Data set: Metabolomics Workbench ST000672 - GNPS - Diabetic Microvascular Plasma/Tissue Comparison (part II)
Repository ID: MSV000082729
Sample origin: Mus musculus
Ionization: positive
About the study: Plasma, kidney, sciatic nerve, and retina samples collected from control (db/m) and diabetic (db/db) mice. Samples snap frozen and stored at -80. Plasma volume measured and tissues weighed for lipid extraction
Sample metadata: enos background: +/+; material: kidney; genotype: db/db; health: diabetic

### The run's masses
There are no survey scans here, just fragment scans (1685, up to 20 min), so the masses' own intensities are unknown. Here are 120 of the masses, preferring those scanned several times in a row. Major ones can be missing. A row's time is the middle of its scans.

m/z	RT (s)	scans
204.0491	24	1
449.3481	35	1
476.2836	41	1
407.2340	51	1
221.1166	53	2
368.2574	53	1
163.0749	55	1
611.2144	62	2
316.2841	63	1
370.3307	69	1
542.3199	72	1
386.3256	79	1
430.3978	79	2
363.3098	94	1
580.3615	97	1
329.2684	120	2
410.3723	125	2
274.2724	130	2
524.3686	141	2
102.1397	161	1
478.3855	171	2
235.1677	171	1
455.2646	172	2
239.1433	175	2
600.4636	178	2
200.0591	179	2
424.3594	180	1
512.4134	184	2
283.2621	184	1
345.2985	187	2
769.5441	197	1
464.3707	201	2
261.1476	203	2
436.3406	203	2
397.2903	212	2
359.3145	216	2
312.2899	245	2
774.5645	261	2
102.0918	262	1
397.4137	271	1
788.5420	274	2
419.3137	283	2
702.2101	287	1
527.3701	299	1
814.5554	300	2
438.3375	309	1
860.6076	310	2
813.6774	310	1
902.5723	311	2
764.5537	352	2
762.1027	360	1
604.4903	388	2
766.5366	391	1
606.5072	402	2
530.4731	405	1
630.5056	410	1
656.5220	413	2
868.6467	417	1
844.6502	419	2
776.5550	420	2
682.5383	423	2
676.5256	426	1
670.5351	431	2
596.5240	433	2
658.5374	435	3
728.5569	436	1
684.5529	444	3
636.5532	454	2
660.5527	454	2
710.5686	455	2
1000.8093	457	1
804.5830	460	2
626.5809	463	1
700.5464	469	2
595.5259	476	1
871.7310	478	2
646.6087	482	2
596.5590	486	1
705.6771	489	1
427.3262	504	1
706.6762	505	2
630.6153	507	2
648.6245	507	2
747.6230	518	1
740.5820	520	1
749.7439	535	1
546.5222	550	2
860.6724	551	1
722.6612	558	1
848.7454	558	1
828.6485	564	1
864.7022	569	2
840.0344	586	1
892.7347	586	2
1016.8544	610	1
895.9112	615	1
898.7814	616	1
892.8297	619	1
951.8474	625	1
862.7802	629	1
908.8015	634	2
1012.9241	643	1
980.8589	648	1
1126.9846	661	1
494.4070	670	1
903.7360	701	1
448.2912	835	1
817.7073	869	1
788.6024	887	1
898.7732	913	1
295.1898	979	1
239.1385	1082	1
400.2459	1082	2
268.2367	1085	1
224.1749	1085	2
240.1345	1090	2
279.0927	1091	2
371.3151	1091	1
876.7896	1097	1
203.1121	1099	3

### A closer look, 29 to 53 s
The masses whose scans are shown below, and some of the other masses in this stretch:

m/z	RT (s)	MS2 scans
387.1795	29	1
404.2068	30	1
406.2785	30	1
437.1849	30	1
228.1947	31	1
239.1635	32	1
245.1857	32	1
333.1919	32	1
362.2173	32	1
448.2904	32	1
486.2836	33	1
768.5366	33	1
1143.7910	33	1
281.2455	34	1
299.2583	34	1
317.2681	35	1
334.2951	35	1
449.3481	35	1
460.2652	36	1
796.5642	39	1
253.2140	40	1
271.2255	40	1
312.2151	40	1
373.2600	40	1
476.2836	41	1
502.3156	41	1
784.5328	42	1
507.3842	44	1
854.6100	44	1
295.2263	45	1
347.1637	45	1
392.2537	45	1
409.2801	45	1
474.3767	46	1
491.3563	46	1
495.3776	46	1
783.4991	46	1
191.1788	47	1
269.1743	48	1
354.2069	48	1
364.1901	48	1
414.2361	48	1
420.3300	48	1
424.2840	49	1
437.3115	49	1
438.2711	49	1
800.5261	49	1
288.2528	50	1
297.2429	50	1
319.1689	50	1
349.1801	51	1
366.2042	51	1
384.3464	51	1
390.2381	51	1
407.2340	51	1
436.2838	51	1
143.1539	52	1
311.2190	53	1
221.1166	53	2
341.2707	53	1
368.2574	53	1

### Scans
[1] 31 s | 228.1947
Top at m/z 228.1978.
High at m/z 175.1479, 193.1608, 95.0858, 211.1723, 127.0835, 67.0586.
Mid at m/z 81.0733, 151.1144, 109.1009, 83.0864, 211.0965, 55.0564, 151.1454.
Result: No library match. No formula scored well. Low-mass fragments fit 109.1009 C8H13+, 95.0858 C7H11+, 83.0864 C6H11+.

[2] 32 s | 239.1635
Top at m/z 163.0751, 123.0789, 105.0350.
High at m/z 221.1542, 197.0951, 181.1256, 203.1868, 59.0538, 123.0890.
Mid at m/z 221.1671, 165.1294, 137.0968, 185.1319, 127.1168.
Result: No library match. No formula scored well. Precursor loses H2O to 221.1542, HCl to 203.1868, 3 H2O to 185.1319. Low-mass fragments fit 137.0968 C9H13O+.

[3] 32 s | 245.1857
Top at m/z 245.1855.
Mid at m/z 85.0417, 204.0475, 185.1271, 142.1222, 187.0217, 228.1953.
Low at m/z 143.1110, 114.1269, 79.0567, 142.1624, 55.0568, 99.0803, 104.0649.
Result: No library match. No formula scored well. Low-mass fragments fit 114.1269 C7H16N+.

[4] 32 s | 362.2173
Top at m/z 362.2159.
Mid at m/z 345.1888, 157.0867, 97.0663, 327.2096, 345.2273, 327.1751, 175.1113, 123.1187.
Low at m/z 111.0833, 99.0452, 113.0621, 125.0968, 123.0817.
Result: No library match. No formula scored well. Low-mass fragments fit 157.0867 C8H13O3+, 125.0968 C8H13O+.

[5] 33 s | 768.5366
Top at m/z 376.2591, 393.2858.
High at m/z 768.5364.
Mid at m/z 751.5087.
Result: Best ion formula, uncertain: C42H70N7O6+. This ion alone may not settle the call.
Peaks:
- 768.5364: precursor
- 751.5087: C42H67N6O6+ (loss of NH3)
- 393.2858: C21H37N4O3+
- 376.2591: C21H34N3O3+

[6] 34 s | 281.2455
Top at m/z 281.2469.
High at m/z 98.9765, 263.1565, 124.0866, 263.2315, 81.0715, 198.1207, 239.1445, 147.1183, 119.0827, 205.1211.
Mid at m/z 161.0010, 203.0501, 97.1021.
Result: Best ion formula, uncertain: C18H33O2+.

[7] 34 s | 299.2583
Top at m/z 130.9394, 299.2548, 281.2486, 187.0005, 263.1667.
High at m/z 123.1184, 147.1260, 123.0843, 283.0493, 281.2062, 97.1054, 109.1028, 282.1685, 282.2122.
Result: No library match. No formula scored well. Precursor loses H2O to 281.2486.

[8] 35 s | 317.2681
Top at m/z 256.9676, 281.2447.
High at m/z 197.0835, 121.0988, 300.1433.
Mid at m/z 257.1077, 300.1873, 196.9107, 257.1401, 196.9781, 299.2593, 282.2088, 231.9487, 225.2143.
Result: Best ion formula, uncertain: C18H37O4+. This ion alone may not settle the call.

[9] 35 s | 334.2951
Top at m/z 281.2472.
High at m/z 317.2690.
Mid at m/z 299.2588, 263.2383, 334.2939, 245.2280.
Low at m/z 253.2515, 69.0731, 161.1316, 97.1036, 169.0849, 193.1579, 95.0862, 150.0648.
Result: Likely 9,10-Dihydroxystearic acid, CCCCCCCCC(O)C(O)CCCCCCCC(=O)O or a close isomer (C18H36O4, [M+NH4]+).
Peaks:
- 334.2939: precursor
- 317.2690: C18H37O4+ (loss of NH3)
- 299.2588: C18H35O3+ (loss of H2O + NH3)
- 281.2472: C18H33O2+ (loss of 2 H2O + NH3)
- 263.2383: C18H31O+

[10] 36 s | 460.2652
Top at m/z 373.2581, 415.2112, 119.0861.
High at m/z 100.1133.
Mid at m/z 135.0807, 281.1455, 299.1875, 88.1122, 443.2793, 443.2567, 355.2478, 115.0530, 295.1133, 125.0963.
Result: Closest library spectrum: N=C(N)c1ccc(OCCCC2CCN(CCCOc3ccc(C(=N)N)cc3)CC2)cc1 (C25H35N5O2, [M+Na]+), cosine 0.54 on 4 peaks; too weak to name it. No formula scored well. Precursor loses C2H7N to 415.2112. Low-mass fragments fit 135.0807 C9H11O+, 125.0963 C8H13O+, 119.0861 C9H11+, 88.1122 C5H14N+.

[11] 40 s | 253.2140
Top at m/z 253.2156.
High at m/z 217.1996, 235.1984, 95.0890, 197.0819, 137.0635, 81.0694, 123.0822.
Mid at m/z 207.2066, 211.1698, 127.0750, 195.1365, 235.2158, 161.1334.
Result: Ion formula C16H29O2+; adduct and structure open. This scan alone may not settle the call.

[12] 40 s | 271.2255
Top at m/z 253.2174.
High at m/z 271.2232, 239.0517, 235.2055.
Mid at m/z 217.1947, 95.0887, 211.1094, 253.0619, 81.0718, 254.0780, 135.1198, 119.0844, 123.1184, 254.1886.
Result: Likely formula C16H30O3 ([M+H]+, ion C16H31O3+). This scan alone may not settle the call.
Peaks:
- 253.2174: C16H29O2+ (loss of H2O)
- 235.2055: C16H27O+ (loss of 2 H2O)
- 217.1947: C16H25+ (loss of 3 H2O)
Candidates for C16H30O3 [M+H]+, with the chance of each:
- 10-keto palmitic acid, CCCCCCC(=O)CCCCCCCCC(=O)O: 17%
- 9-Oxohexadecanoic acid, CCCCCCCC(=O)CCCCCCCC(=O)O: 4%
- 8-Oxohexadecanoic acid, CCCCCCCCC(=O)CCCCCCC(=O)O: 4%
- 11-Oxohexadecanoic acid, CCCCCC(=O)CCCCCCCCCC(=O)O: 3%
- something else: 72%

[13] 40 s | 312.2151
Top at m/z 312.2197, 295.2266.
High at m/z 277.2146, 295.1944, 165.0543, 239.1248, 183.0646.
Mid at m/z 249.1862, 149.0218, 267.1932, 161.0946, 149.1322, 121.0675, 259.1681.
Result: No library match. No formula scored well. Low-mass fragments fit 149.1322 C11H17+.

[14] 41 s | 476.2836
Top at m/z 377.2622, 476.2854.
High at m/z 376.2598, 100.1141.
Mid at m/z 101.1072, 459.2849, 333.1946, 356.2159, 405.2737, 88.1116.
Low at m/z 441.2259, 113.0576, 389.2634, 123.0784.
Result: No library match. No formula scored well. Low-mass fragments fit 101.1072 C5H13N2+, 88.1116 C5H14N+.

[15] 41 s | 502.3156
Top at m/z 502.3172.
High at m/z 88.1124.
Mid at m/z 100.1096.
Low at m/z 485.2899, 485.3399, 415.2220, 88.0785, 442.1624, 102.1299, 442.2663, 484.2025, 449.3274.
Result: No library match. Formula candidates: C29H44NO6+, score 0.16. Precursor loses NH3 to 485.2899. Low-mass fragments fit 88.1124 C5H14N+.

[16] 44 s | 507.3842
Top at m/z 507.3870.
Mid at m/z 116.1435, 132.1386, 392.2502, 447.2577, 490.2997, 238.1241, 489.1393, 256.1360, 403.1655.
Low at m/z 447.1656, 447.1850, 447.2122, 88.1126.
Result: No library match. No formula scored well. Low-mass fragments fit 132.1386 C7H18NO+, 116.1435 C7H18N+, 88.1126 C5H14N+.

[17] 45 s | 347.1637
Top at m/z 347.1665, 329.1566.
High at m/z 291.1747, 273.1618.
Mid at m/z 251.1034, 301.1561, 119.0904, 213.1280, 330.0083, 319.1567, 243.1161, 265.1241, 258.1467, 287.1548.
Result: Best ion formula, uncertain: C23H23O3+. This scan alone may not settle the call.

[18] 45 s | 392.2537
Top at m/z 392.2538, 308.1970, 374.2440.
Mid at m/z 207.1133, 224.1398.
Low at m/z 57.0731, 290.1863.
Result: Likely formula C21H33N3O4 ([M+H]+, ion C21H34N3O4+).
Peaks:
- 392.2538: precursor
- 374.2440: C21H32N3O3+ (loss of H2O)
- 308.1970: C16H26N3O3+ (loss of C5H8O)
- 290.1863: C16H24N3O2+
- 224.1398: C11H18N3O2+
- 207.1133: C11H15N2O2+
Candidates for C21H33N3O4 [M+H]+, with the chance of each:
- CC(C)(C)C(=O)Nc1cc(NC(=O)C(C)(C)C)c(O)c(NC(=O)C(C)(C)C)c1 (in silico): 19%
- something else: 81%

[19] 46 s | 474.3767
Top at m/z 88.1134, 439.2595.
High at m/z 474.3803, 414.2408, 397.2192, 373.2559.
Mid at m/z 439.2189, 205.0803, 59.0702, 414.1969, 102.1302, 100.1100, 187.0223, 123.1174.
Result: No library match. No formula scored well. Low-mass fragments fit 123.1174 C9H15+.

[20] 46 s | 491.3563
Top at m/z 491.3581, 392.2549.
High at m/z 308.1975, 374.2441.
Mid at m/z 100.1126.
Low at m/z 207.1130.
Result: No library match. Formula candidates: C27H47N4O4+, score 0.14. Low-mass fragments fit 100.1126 C6H14N+.

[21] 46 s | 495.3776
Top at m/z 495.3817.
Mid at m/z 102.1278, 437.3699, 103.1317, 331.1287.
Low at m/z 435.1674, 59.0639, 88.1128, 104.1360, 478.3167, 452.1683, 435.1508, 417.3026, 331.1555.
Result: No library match. No formula scored well. Low-mass fragments fit 102.1278 C6H16N+, 88.1128 C5H14N+.

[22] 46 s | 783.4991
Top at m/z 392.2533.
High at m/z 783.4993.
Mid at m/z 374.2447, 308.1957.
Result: Comes out with scan 18, and together they fit one molecule, C21H33N3O4, as [M+H]+ there and [2M+H]+ here. The ion is then C42H67N6O8+.
Peaks:
- 783.4993: precursor
- 392.2533: C21H34N3O4+
- 374.2447: C21H32N3O3+
- 308.1957: C16H26N3O3+

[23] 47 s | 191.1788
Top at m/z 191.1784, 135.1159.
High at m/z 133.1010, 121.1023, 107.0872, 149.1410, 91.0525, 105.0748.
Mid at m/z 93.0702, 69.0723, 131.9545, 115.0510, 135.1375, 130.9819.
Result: Ion formula C14H23+; adduct and structure open. This scan alone may not settle the call.

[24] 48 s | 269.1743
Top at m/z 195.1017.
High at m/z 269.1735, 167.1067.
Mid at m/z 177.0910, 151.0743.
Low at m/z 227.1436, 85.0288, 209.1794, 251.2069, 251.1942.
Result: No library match. Formula candidates: C15H25O4+, score 0.57. If right, neutral C15H24O4, [M+H]+. Assuming C15H25O4+: fragments: 195.1017 C11H15O3+, 167.1067 C10H15O2+.

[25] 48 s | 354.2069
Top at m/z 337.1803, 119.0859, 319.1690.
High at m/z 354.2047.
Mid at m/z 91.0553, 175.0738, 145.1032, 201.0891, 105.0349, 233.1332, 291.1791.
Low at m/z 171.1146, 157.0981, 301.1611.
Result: Likely formula C22H24O3 ([M+NH4]+, ion C22H28NO3+).
Peaks:
- 354.2047: precursor
- 337.1803: C22H25O3+ (loss of NH3)
- 319.1690: C22H23O2+ (loss of H2O + NH3)
- 233.1332: C18H17+
- 119.0859: C9H11+

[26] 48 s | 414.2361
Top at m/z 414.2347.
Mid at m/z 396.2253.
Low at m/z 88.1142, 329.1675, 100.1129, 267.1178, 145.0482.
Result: Elutes with scan 18, and together they fit one molecule, C21H33N3O4, as [M+H]+ there and [M+Na]+ here. The ion is then C21H33N3NaO4+.
Peaks:
- 414.2347: precursor
- 396.2253: C21H31N3NaO3+ (loss of H2O)
- 100.1129: C6H14N+

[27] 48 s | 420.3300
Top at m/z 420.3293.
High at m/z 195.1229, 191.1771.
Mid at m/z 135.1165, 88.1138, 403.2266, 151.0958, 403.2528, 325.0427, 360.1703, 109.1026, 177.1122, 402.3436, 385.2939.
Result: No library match. No formula scored well. Precursor loses H2O + NH3 to 385.2939. Low-mass fragments fit 135.1165 C10H15+.

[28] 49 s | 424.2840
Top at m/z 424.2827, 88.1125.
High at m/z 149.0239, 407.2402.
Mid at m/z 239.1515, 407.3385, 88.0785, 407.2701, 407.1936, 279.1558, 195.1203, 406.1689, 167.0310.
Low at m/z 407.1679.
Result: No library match. Formula candidates: C27H38NO3+, score 0.26. Low-mass fragments fit 88.1125 C5H14N+.

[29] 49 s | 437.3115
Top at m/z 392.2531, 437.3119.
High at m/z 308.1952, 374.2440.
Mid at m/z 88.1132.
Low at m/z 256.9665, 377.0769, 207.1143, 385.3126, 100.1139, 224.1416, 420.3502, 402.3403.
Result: Best ion formula, uncertain: C23H41N4O4+.
Peaks:
- 437.3119: precursor
- 392.2531: C21H34N3O4+ (loss of C2H7N)
- 374.2440: C21H32N3O3+
- 308.1952: C16H26N3O3+

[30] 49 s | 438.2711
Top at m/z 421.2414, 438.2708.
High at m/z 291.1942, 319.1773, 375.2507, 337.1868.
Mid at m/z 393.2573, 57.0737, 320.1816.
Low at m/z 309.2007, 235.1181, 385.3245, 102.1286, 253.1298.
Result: Likely formula C21H32N4O5 ([M+NH4]+, ion C21H36N5O5+).

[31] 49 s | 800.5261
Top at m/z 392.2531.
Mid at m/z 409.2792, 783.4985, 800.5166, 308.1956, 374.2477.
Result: Appears at about the same time as scan 18, and together they fit one molecule, C21H33N3O4, as [M+H]+ there and [2M+NH4]+ here. That would make the ion C42H70N7O8+.
Peaks:
- 783.4985: C42H67N6O8+ (loss of NH3)
- 374.2477: C26H32NO+

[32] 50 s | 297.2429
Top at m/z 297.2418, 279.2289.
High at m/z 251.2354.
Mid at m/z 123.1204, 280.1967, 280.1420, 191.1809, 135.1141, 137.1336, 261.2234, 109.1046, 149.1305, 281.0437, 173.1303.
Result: Ion formula C18H33O3+; adduct and structure open. This scan alone may not settle the call.

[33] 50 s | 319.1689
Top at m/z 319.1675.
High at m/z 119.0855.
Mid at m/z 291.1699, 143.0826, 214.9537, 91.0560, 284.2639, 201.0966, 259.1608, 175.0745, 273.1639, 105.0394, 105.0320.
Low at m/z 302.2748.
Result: Elutes with scan 25, and together they fit one molecule, C22H24O3, as [M+NH4]+ there and [M+H-H2O]+ here. From this scan alone: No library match. No formula scored well. Precursor loses CH2O2 to 273.1639. Low-mass fragments fit 119.0855 C9H11+.

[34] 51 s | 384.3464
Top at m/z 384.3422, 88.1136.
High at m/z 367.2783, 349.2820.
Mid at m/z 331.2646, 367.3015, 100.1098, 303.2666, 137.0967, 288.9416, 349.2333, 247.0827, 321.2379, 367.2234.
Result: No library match. No formula scored well. Low-mass fragments fit 137.0967 C9H13O+.

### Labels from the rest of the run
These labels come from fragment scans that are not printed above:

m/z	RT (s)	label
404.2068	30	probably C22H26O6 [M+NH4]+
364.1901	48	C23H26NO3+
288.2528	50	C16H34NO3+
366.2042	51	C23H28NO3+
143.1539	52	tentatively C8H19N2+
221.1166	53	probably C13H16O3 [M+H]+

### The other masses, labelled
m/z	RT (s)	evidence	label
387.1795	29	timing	probably [M+H]+ of the molecule that gives 404.2068 (C22H26O6)
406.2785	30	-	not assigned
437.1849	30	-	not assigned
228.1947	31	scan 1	not assigned
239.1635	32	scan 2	not assigned
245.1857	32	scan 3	not assigned
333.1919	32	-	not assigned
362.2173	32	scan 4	not assigned
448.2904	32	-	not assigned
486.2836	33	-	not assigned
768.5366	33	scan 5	tentatively C42H70N7O6+
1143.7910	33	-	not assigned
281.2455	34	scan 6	tentatively C18H33O2+
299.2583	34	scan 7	not assigned
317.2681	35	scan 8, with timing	probably [M+H]+ of the molecule that gives 334.2951 (likely 9,10-Dihydroxystearic acid or an isomer)
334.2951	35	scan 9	likely 9,10-Dihydroxystearic acid or an isomer, C18H36O4 [M+NH4]+
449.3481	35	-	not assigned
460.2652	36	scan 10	not assigned
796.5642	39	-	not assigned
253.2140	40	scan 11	probably C16H29O2+
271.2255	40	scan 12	probably C16H30O3 [M+H]+
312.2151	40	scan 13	not assigned
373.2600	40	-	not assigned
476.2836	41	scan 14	not assigned
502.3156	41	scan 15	not assigned
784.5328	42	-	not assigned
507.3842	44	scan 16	not assigned
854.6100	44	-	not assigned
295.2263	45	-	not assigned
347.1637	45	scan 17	tentatively C23H23O3+
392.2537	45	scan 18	probably C21H33N3O4 [M+H]+
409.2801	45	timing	probably [M+NH4]+ of the molecule that gives 392.2537 (C21H33N3O4)
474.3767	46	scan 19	not assigned
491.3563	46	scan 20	not assigned
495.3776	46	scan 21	not assigned
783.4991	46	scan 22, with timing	probably [2M+H]+ of the molecule that gives 392.2537 (C21H33N3O4)
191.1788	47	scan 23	probably C14H23+
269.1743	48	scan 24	not assigned
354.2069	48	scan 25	probably C22H24O3 [M+NH4]+
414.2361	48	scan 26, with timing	probably [M+Na]+ of the molecule that gives 392.2537 (C21H33N3O4)
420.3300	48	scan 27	not assigned
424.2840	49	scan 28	not assigned
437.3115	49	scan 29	tentatively C23H41N4O4+
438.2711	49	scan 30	probably C21H32N4O5 [M+NH4]+
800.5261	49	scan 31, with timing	probably [2M+NH4]+ of the molecule that gives 392.2537 (C21H33N3O4)
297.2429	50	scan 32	probably C18H33O3+
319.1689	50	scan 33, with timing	probably [M+H-H2O]+ of the molecule that gives 354.2069 (C22H24O3)
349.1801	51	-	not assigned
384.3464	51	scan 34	not assigned
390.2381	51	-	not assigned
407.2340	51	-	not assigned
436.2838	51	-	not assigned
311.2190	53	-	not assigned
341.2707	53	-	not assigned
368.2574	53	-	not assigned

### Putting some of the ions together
- At 30 s, 2 masses probably come from one molecule, C22H26O6: 404.2068 [M+NH4]+ and 387.1795 [M+H]+.
- At 35 s, 2 masses probably come from one molecule, likely 9,10-Dihydroxystearic acid or an isomer (C18H36O4): 334.2951 [M+NH4]+ and 317.2681 [M+H]+.
- At 45 s, 5 masses probably come from one molecule, C21H33N3O4: 392.2537 [M+H]+, 414.2361 [M+Na]+, 409.2801 [M+NH4]+, 783.4991 [2M+H]+ and 800.5261 [2M+NH4]+.
- At 48 s, 2 masses probably come from one molecule, C22H24O3: 354.2069 [M+NH4]+ and 319.1689 [M+H-H2O]+.